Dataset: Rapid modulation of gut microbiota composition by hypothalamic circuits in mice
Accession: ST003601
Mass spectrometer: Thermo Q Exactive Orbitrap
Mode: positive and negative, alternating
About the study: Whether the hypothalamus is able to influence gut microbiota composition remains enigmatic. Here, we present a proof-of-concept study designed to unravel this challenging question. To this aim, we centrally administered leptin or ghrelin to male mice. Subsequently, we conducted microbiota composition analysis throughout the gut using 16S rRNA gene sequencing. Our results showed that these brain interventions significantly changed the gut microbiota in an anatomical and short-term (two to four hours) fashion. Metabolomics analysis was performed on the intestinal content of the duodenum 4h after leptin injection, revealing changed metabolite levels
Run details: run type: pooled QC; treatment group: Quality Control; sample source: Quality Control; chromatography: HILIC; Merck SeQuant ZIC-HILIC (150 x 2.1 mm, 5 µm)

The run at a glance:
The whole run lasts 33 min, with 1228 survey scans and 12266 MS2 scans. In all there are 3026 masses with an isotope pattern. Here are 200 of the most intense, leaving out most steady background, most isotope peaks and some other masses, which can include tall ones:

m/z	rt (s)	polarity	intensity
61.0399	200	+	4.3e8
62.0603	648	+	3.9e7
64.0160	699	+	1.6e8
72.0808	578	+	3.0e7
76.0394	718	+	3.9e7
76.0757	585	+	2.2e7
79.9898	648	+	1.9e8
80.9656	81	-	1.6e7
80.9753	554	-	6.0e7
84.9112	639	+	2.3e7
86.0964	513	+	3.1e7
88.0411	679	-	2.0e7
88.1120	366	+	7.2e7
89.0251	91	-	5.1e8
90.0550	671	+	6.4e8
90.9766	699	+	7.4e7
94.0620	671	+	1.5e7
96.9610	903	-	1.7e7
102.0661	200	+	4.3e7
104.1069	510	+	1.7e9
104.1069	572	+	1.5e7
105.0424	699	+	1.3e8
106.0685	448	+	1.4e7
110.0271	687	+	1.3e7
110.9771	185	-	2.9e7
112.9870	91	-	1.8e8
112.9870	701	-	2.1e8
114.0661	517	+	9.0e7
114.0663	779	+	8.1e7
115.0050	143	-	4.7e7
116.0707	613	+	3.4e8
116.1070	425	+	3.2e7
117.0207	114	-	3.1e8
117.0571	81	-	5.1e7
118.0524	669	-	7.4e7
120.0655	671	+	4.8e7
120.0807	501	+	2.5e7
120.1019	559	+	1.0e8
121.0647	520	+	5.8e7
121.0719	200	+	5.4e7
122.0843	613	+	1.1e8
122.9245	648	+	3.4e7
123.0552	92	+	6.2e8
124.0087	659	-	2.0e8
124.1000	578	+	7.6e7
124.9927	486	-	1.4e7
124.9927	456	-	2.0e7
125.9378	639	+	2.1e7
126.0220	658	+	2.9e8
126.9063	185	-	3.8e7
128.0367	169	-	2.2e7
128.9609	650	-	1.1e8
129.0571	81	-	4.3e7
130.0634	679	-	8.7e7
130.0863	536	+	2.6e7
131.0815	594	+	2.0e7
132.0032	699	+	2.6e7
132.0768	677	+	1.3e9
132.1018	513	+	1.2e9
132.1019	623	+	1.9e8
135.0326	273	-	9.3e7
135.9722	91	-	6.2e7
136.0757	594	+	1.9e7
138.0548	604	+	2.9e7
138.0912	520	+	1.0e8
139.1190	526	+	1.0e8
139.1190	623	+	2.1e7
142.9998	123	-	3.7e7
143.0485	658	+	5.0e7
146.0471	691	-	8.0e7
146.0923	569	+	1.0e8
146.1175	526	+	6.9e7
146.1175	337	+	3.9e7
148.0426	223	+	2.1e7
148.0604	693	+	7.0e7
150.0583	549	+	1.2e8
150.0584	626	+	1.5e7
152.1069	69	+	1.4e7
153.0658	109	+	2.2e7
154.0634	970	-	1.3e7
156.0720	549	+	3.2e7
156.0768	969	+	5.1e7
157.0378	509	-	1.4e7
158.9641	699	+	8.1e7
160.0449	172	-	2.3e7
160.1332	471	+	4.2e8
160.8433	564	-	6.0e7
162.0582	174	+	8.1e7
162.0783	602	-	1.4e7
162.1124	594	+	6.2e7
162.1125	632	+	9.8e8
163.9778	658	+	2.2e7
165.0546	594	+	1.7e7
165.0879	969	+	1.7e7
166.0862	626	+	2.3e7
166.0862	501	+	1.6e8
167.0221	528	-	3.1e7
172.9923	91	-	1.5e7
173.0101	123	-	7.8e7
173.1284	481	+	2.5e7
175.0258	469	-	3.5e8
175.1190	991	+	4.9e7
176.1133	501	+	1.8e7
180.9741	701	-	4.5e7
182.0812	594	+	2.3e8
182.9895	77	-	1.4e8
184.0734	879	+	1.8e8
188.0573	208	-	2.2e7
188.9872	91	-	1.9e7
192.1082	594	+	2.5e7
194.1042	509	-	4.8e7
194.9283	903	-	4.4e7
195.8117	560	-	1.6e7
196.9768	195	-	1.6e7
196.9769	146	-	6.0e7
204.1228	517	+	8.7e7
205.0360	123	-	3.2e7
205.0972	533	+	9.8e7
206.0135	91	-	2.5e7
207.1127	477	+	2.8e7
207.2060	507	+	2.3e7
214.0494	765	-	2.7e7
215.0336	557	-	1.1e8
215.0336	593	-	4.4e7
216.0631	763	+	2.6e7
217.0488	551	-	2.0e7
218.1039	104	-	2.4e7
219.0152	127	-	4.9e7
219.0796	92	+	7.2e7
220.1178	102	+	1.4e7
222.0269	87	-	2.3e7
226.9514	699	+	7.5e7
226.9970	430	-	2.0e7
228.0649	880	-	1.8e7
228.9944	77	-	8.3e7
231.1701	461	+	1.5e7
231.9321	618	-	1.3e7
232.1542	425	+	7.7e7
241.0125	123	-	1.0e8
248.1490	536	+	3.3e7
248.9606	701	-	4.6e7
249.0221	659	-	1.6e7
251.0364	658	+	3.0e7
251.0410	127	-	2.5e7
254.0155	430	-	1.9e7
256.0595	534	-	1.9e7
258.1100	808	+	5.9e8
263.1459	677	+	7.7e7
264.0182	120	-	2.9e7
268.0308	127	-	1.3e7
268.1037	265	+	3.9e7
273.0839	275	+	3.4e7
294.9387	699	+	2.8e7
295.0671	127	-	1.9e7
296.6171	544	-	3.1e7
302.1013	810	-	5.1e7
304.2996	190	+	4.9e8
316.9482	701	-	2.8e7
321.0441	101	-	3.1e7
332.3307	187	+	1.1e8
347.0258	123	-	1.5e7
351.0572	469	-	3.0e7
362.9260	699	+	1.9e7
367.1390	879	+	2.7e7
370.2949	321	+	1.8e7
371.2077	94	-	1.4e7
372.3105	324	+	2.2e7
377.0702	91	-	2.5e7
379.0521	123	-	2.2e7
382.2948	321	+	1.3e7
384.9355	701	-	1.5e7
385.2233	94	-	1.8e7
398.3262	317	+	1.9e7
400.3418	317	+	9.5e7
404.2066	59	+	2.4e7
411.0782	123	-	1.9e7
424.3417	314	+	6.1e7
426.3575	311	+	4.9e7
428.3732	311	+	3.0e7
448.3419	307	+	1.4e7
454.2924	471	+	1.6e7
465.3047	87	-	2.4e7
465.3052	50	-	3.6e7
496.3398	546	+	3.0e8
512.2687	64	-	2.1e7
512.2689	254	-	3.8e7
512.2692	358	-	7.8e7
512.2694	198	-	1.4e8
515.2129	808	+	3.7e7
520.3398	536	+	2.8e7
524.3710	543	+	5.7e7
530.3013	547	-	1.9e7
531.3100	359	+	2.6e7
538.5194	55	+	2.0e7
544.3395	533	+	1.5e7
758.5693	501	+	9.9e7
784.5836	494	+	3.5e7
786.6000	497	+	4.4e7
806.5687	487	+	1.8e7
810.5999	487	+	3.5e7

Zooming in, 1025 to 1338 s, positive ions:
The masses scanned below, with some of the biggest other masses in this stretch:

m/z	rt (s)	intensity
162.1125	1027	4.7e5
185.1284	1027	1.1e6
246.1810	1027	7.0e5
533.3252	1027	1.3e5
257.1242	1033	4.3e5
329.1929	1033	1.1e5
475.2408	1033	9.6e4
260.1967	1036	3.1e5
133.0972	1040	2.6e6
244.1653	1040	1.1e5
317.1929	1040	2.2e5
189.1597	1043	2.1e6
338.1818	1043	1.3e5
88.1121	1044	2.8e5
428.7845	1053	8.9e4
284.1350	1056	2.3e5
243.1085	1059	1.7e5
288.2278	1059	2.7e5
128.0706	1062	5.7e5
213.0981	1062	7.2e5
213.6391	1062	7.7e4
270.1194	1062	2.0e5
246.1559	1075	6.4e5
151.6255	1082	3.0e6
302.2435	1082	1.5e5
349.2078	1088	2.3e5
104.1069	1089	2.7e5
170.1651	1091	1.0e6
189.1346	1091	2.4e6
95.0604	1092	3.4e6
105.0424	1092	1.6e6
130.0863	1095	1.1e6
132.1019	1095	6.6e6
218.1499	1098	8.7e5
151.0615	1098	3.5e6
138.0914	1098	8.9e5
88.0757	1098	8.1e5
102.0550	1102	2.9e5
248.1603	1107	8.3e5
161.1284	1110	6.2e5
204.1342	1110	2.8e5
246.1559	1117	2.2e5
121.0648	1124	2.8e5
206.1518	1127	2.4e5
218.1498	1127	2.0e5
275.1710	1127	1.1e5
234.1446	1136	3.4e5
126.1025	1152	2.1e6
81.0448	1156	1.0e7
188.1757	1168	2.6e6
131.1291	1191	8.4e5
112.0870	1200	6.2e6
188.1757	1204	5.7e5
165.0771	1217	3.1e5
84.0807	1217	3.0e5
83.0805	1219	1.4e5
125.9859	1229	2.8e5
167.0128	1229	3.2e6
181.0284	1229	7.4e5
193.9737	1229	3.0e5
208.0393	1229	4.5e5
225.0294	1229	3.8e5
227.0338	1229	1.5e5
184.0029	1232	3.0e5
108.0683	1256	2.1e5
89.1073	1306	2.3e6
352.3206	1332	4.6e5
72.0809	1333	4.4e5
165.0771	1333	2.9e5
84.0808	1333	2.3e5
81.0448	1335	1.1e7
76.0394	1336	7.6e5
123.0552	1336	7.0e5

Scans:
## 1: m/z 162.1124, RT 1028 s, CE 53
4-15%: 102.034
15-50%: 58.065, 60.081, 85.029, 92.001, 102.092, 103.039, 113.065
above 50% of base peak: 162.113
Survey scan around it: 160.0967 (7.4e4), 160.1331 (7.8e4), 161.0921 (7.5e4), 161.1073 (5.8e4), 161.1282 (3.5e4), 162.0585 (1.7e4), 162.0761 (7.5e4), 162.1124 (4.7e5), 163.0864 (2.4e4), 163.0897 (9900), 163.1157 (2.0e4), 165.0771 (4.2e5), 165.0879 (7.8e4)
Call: Ion formula C7H16NO3+; adduct and structure open. A better scan would help confirm this. Confidence 0.98.
Annotated peaks: 58.065: C3H8N+ (loss of C4H8O3) | 60.081: C3H10N+ (loss of C4H6O3) | 85.029: C4H5O2+ | 102.092: C5H12NO+ (loss of C2H4O2) | 103.039: C4H7O3+ (loss of C3H9N) | 162.113: precursor

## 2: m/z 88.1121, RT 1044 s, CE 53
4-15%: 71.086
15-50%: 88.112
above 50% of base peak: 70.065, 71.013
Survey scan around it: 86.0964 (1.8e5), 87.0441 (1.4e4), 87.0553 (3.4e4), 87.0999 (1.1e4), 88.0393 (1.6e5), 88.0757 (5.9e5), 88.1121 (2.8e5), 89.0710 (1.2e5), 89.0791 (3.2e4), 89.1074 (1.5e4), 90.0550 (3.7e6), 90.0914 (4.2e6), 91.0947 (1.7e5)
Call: Ion formula C5H14N+; adduct and structure open. The spectrum may be mixed.

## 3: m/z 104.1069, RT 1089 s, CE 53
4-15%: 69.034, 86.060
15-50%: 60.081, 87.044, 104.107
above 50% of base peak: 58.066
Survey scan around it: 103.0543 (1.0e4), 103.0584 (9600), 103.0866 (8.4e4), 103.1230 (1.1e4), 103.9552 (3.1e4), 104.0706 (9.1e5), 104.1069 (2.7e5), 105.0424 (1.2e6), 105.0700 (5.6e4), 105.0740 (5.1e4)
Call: Ion formula C5H14NO+; adduct and structure open. Confidence 1.00.
Annotated peaks: 58.066: C3H8N+ (loss of C2H6O) | 60.081: C3H10N+ (loss of C2H4O) | 104.107: precursor

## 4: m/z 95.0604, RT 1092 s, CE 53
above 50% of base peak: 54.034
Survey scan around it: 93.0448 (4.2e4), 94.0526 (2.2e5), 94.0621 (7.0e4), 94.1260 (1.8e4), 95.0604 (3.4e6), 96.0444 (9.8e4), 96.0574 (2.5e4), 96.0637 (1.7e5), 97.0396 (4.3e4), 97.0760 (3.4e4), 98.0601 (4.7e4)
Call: Ion formula C5H7N2+; adduct and structure open. Confidence 1.00.
Annotated peaks: 54.034: C3H4N+ (loss of C2H3N)

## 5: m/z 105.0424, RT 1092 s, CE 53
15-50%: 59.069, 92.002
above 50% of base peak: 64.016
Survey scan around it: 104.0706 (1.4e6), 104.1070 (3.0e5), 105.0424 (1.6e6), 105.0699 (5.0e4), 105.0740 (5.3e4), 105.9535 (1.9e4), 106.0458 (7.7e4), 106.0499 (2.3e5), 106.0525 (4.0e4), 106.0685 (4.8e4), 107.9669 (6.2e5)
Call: Ion formula C4H6N2Na+; adduct and structure open. Another ion of the same compound would help confirm this. Confidence 0.95.
Annotated peaks: 64.016: C2H3NNa+ (loss of C2H3N)

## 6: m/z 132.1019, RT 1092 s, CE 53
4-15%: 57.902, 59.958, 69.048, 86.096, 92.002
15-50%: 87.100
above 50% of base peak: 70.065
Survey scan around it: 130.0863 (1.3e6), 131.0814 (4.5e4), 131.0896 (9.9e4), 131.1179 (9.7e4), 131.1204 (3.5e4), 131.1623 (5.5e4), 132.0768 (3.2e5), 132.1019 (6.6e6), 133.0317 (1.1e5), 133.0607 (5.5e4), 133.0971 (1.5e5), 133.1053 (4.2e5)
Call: C6H14NO2+; most likely C6H13NO2 as [M+H]+. No structure assigned. Confidence 0.96.
Annotated peaks: 70.065: C4H8N+ (loss of C2H6O2) | 86.096: C5H12N+ (loss of CH2O2)
Ranked candidates for C6H13NO2 [M+H]+: Leucine, CC(C)CC(N)C(=O)O: 14% | Isoleucine, CCC(C)C(N)C(=O)O: 4% | N-Methylvaline, CNC(C(=O)O)C(C)C: 3% | not listed: 79%

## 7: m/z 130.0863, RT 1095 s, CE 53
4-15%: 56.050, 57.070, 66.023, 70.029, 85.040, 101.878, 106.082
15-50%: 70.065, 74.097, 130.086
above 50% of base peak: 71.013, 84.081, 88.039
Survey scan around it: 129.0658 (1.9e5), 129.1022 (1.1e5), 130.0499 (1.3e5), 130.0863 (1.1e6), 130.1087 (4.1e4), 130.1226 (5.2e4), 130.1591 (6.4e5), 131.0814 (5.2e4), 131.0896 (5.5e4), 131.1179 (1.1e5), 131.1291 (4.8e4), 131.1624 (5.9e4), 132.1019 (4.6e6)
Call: Ion formula C6H12NO2+; adduct and structure open. Confidence 1.00. Likely class: Carboxylic acids and derivatives.
Annotated peaks: 56.050: C3H6N+ (loss of C3H6O2) | 57.070: C4H9+ (loss of C2H3NO2) | 70.029: C3H4NO+ (loss of C3H8O) | 70.065: C4H8N+ (loss of C2H4O2) | 71.013: C3H3O2+ (loss of C3H9N) | 74.097: C4H12N+ (loss of C2O2) | 84.081: C5H10N+ (loss of CH2O2) | 88.039: C3H6NO2+ (loss of C3H6) | 130.086: precursor

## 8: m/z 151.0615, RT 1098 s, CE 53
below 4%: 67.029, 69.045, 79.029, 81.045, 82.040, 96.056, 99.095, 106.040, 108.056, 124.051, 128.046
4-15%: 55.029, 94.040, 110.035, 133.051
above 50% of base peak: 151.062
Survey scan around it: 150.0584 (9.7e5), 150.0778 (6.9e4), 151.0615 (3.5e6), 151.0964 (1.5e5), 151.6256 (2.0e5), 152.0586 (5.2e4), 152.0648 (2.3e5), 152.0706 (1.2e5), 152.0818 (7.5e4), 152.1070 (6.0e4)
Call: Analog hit: Hypoxanthine | O=c1[nH]cnc2[nH]cnc12 | [M+H]+ | delta +14.0157 | +CH2. (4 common, 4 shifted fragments) Ion C6H7N4O+, neutral C6H6N4O. Treat the relationship as a lead only.
Annotated peaks: 55.029: C2H3N2+ (loss of C4H4N2O) | 67.029: C3H3N2+ (loss of C3H4N2O) | 69.045: C3H5N2+ (loss of C3H2N2O) | 79.029: C4H3N2+ (loss of C2H4N2O) | 81.045: C4H5N2+ (loss of C2H2N2O) | 82.040: C3H4N3+ (loss of C3H3NO) | 94.040: C4H4N3+ (loss of C2H3NO) | 96.056: C4H6N3+ (loss of C2HNO) | 106.040: C5H4N3+ (loss of CH3NO) | 108.056: C5H6N3+ (loss of HNCO) | 110.035: C4H4N3O+ (loss of C2H3N) | 124.051: C5H6N3O+ (loss of HCN) | 133.051: C6H5N4+ (loss of H2O) | 151.062: precursor

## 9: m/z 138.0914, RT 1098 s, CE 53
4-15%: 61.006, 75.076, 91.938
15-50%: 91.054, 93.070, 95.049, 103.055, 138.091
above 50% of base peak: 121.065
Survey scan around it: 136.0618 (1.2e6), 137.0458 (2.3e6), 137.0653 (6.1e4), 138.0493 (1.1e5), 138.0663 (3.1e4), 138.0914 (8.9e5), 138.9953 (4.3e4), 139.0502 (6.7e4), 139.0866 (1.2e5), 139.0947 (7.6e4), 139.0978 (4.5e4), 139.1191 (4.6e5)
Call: Ion formula C8H12NO+; adduct and structure open. Confidence 1.00.
Annotated peaks: 91.054: C7H7+ (loss of CH5NO) | 93.070: C7H9+ (loss of CH3NO) | 95.049: C6H7O+ (loss of C2H5N) | 103.055: C8H7+ (loss of H2O + NH3) | 121.065: C8H9O+ (loss of NH3) | 138.091: precursor

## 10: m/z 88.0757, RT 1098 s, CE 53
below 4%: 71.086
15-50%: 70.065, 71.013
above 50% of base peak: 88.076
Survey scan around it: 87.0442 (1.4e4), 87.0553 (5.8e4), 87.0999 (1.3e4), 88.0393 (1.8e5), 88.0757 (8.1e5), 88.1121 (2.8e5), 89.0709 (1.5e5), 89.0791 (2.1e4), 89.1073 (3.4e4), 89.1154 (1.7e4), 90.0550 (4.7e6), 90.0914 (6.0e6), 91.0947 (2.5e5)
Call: C4H10NO+; most likely C4H9NO as [M+H]+. No structure assigned. Confidence 0.97.
Annotated peaks: 70.065: C4H8N+ (loss of H2O) | 88.076: precursor
Ranked candidates for C4H9NO [M+H]+: 2-(1-Aziridinyl)ethanol, OCCN1CC1: 32% | pyrrolidin-3-ol, OC1CCNC1: 6% | 3-aminobutan-2-one, CC(=O)C(C)N: 5% | not listed: 57%

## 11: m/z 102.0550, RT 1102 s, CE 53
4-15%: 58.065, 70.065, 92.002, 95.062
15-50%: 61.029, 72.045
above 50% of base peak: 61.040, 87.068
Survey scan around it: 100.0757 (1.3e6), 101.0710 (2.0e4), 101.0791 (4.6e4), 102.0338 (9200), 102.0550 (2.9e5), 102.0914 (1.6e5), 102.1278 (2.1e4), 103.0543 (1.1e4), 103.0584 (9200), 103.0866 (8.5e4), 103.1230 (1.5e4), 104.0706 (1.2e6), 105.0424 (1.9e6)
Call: Ion formula C4H8NO2+; adduct and structure open. Possibly formed in the source. Much of the strong signal is not assigned to this ion.

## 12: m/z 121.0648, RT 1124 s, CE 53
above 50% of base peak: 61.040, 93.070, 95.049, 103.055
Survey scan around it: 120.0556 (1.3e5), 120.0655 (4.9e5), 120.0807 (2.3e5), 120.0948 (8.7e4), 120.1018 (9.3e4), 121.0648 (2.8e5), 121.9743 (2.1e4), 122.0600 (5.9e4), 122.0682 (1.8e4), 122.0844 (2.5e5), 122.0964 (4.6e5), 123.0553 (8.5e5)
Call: Ion formula C8H9O+; adduct and structure open. Confidence 1.00.
Annotated peaks: 93.070: C7H9+ (loss of CO) | 95.049: C6H7O+ (loss of C2H2) | 103.055: C8H7+ (loss of H2O)

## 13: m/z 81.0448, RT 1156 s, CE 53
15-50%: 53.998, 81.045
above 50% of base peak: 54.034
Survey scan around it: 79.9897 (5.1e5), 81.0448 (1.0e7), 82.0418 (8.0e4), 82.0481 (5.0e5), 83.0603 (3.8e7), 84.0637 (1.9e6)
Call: Ion formula C4H5N2+; adduct and structure open. Possibly formed in the source. Confidence 0.99.
Annotated peaks: 54.034: C3H4N+ (loss of HCN) | 81.045: precursor

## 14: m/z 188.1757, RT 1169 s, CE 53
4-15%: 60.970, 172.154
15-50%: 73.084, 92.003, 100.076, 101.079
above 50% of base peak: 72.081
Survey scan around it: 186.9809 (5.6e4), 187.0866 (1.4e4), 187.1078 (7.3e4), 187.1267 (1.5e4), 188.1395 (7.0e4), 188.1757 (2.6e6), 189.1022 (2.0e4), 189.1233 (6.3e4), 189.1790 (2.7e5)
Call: C9H22N3O+; most likely C9H21N3O as [M+H]+. No structure assigned. Confidence 0.99.
Annotated peaks: 72.081: C4H10N+ (loss of C5H12N2O) | 100.076: C5H10NO+ (loss of C4H12N2)

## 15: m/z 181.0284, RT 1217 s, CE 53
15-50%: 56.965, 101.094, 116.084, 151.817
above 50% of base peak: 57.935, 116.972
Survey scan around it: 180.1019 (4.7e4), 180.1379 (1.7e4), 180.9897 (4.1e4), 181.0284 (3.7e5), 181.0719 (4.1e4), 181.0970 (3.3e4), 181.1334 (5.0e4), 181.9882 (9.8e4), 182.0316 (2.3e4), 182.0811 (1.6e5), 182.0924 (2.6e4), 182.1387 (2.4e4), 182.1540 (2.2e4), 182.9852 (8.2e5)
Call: Reads as inorganic or metal-containing ion. A better scan would help confirm this. Confidence 0.78.

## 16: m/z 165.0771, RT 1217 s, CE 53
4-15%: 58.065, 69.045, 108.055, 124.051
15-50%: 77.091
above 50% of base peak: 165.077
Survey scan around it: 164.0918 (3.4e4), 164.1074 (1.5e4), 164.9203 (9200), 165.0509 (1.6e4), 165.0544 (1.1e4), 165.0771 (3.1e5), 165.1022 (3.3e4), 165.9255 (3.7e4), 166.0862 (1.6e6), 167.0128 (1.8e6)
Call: Ion formula C7H9N4O+; adduct and structure open. Confidence 0.98.
Annotated peaks: 69.045: C3H5N2+ (loss of C4H4N2O) | 108.055: C5H6N3+ (loss of C2H3NO) | 124.051: C5H6N3O+ (loss of C2H3N) | 165.077: precursor

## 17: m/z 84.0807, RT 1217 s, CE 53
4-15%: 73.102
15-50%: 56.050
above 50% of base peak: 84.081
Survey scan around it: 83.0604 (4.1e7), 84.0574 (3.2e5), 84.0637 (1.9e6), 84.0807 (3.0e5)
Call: C5H10N+; most likely C5H9N as [M+H]+. No structure assigned. A better scan would help confirm this. Confidence 0.71. The spectrum may be mixed.
Annotated peaks: 56.050: C3H6N+ (loss of C2H4) | 84.081: precursor
Ranked candidates for C5H9N [M+H]+: Pentanenitrile, CCCCC#N: 29% | not listed: 71%

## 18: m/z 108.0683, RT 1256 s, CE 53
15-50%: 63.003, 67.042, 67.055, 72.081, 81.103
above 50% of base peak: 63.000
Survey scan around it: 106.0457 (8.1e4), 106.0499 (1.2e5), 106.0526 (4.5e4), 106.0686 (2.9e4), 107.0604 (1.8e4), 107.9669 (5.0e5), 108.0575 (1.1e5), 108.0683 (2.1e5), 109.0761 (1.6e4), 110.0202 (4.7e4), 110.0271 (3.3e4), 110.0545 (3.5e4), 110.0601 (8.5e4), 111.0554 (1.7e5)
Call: By mass alone: 67.055 C5H7+. No confident formula. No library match. The spectrum may be mixed.

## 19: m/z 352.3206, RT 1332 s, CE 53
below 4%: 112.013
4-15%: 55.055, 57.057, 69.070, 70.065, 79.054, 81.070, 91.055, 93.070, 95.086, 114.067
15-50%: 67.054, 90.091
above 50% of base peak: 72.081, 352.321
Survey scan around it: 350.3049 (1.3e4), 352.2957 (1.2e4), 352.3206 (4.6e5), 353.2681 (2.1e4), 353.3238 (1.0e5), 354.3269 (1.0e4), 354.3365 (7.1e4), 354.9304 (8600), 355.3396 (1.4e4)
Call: [M+H]+ of C22H41NO2; a weak lead is 2-(dimethylamino)ethyl (9Z,12Z)-octadeca-9,12-dienoate, CCCCCC=CCC=CCCCCCCCC(=O)OCCN(C)C or something close to it. Confidence 0.56.
Annotated peaks: 55.055: C4H7+ | 67.054: C5H7+ | 69.070: C5H9+ | 70.065: C4H8N+ | 72.081: C4H10N+ | 79.054: C6H7+ | 81.070: C6H9+ | 90.091: C4H12NO+ | 91.055: C7H7+ | 93.070: C7H9+ | 95.086: C7H11+ | 352.321: precursor

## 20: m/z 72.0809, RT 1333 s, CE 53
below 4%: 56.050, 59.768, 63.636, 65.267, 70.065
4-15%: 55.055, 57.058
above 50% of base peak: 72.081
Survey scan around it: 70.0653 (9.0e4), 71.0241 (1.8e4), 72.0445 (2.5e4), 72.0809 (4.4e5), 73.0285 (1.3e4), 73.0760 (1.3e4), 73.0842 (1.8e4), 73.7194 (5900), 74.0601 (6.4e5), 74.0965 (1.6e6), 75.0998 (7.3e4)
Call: Ion formula C4H10N+; adduct and structure open. Confidence 1.00.
Annotated peaks: 55.055: C4H7+ (loss of NH3) | 56.050: C3H6N+ (loss of CH4) | 72.081: precursor

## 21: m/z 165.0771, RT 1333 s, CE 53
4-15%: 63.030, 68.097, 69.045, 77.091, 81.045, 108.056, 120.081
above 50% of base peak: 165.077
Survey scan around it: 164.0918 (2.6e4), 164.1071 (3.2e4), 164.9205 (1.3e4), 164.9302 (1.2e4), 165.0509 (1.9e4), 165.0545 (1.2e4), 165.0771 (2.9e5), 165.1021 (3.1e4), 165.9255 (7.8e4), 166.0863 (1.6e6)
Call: Ion formula C7H9N4O+; adduct and structure open. A better scan would help confirm this.

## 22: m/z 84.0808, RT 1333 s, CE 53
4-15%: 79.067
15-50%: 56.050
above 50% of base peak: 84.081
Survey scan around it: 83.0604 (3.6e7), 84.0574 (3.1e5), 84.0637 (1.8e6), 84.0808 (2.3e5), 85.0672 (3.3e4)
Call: Ion formula C5H10N+; adduct and structure open. A better scan would help confirm this. Confidence 0.98. The spectrum may be mixed.
Annotated peaks: 56.050: C3H6N+ (loss of C2H4) | 84.081: precursor
Ranked candidates for C5H11NO [M+H-H2O]+: Prolinol, OCC1CCCN1: 16% | not listed: 84%

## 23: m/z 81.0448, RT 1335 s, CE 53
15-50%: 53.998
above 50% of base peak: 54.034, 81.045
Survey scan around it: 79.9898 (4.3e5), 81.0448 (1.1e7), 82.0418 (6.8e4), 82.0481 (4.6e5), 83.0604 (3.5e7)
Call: C4H5N2+; most likely C4H4N2 as [M+H]+. No structure assigned. Confidence 0.71.
Annotated peaks: 54.034: C3H4N+ (loss of HCN) | 81.045: precursor
Ranked candidates for C4H4N2 [M+H]+: Pyrimidine, c1cncnc1: 35% | Pyrazine, c1cnccn1: 11% | Pyridazine, c1ccnnc1: 5% | not listed: 49%

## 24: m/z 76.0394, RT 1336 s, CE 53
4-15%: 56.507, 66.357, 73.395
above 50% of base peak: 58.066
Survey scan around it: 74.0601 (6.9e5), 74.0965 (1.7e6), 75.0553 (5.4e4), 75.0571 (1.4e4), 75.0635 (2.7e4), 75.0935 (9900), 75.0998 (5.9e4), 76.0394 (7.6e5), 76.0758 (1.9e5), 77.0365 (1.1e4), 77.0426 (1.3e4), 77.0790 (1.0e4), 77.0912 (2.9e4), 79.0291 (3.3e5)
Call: Ion formula C2H6NO2+; adduct and structure open. A better scan would help confirm this. Much of the strong signal is not assigned to this ion.

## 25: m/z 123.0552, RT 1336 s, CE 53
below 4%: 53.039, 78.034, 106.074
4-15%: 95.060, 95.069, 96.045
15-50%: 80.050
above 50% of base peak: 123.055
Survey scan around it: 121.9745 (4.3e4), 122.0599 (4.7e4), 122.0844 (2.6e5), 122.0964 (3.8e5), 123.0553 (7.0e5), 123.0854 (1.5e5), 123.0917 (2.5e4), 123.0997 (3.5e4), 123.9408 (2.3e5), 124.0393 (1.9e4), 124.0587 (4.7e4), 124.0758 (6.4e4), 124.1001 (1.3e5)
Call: Tentatively Nicotinamide, NC(=O)c1cccnc1 (C6H6N2O, [M+H]+). Confidence 0.63.
Annotated peaks: 53.039: C4H5+ (loss of C2H2N2O) | 78.034: C5H4N+ (loss of CH3NO) | 80.050: C5H6N+ (loss of HNCO) | 95.060: C5H7N2+ (loss of CO) | 96.045: C5H6NO+ (loss of HCN) | 123.055: precursor
Ranked candidates for C6H6N2O [M+H]+: Nicotinamide, NC(=O)c1cccnc1: 63% | not listed: 37%

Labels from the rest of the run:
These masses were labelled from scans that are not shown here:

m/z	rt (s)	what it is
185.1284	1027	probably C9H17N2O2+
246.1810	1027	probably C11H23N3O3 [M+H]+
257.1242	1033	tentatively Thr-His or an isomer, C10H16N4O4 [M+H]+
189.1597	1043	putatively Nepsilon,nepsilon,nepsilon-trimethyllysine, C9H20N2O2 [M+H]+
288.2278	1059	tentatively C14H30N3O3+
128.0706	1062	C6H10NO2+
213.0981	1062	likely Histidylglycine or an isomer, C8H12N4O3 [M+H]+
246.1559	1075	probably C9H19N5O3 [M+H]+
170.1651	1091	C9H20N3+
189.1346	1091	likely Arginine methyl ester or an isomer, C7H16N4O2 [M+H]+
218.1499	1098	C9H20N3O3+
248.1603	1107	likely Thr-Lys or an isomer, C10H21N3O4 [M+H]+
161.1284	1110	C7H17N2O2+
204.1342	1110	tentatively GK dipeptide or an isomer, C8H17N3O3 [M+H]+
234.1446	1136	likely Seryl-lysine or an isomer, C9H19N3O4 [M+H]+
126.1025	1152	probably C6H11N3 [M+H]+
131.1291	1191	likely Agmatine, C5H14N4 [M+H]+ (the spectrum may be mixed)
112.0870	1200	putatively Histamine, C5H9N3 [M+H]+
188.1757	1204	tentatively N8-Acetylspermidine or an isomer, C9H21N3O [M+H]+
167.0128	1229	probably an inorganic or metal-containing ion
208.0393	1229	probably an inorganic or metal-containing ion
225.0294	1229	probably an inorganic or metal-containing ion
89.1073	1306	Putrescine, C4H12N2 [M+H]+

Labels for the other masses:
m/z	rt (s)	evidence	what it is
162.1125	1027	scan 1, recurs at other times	probably C7H16NO3+ (perhaps background, or a peak's tail)
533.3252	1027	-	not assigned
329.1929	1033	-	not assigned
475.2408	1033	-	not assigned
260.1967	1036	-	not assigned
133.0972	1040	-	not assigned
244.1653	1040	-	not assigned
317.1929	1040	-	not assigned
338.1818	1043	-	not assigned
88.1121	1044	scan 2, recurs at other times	probably C5H14N+ (the spectrum may be mixed) (perhaps background, or a peak's tail)
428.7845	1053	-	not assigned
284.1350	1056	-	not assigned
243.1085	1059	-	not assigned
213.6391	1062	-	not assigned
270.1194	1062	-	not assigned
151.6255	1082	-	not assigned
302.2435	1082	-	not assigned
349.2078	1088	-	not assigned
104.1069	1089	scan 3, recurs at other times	C5H14NO+ (perhaps background, or a peak's tail)
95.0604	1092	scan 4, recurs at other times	C5H7N2+ (perhaps background, or a peak's tail)
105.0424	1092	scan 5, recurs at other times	probably C4H6N2Na+ (perhaps background, or a peak's tail)
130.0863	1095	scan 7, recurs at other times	C6H12NO2+ (perhaps background, or a peak's tail)
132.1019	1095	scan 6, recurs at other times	probably C6H13NO2 [M+H]+ (perhaps background, or a peak's tail)
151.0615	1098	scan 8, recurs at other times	probably C6H6N4O [M+H]+ (perhaps background, or a peak's tail)
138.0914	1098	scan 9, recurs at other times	C8H12NO+ (perhaps background, or a peak's tail)
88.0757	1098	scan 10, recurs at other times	probably C4H9NO [M+H]+ (perhaps background, or a peak's tail)
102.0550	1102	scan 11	probably C4H8NO2+ (the spectrum may be mixed)
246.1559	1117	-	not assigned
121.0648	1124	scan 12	C8H9O+
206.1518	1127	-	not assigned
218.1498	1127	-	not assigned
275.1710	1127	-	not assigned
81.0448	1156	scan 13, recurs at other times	C4H5N2+ (perhaps background, or a peak's tail)
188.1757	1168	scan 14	probably C9H21N3O [M+H]+
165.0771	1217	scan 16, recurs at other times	C7H9N4O+ (perhaps background, or a peak's tail)
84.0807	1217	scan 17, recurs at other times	probably C5H9N [M+H]+ (the spectrum may be mixed) (perhaps background, or a peak's tail)
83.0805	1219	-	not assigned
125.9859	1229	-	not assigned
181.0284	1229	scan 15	probably an inorganic or metal-containing ion
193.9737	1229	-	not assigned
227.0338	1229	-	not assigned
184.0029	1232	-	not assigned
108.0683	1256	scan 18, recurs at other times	not assigned (perhaps background, or a peak's tail)
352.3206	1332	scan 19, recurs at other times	tentatively 2-(dimethylamino)ethyl (9Z,12Z)-octadeca-9,12-dienoate or an isomer, C22H41NO2 [M+H]+ (perhaps background, or a peak's tail)
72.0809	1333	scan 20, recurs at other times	C4H10N+ (perhaps background, or a peak's tail)
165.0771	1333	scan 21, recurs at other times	probably C7H9N4O+ (perhaps background, or a peak's tail)
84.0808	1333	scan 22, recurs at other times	probably C5H10N+ (the spectrum may be mixed) (perhaps background, or a peak's tail)
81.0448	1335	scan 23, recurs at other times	probably C4H4N2 [M+H]+ (perhaps background, or a peak's tail)
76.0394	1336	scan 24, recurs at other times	probably C2H6NO2+ (the spectrum may be mixed) (perhaps background, or a peak's tail)
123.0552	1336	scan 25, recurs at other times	tentatively Nicotinamide, C6H6N2O [M+H]+ (perhaps background, or a peak's tail)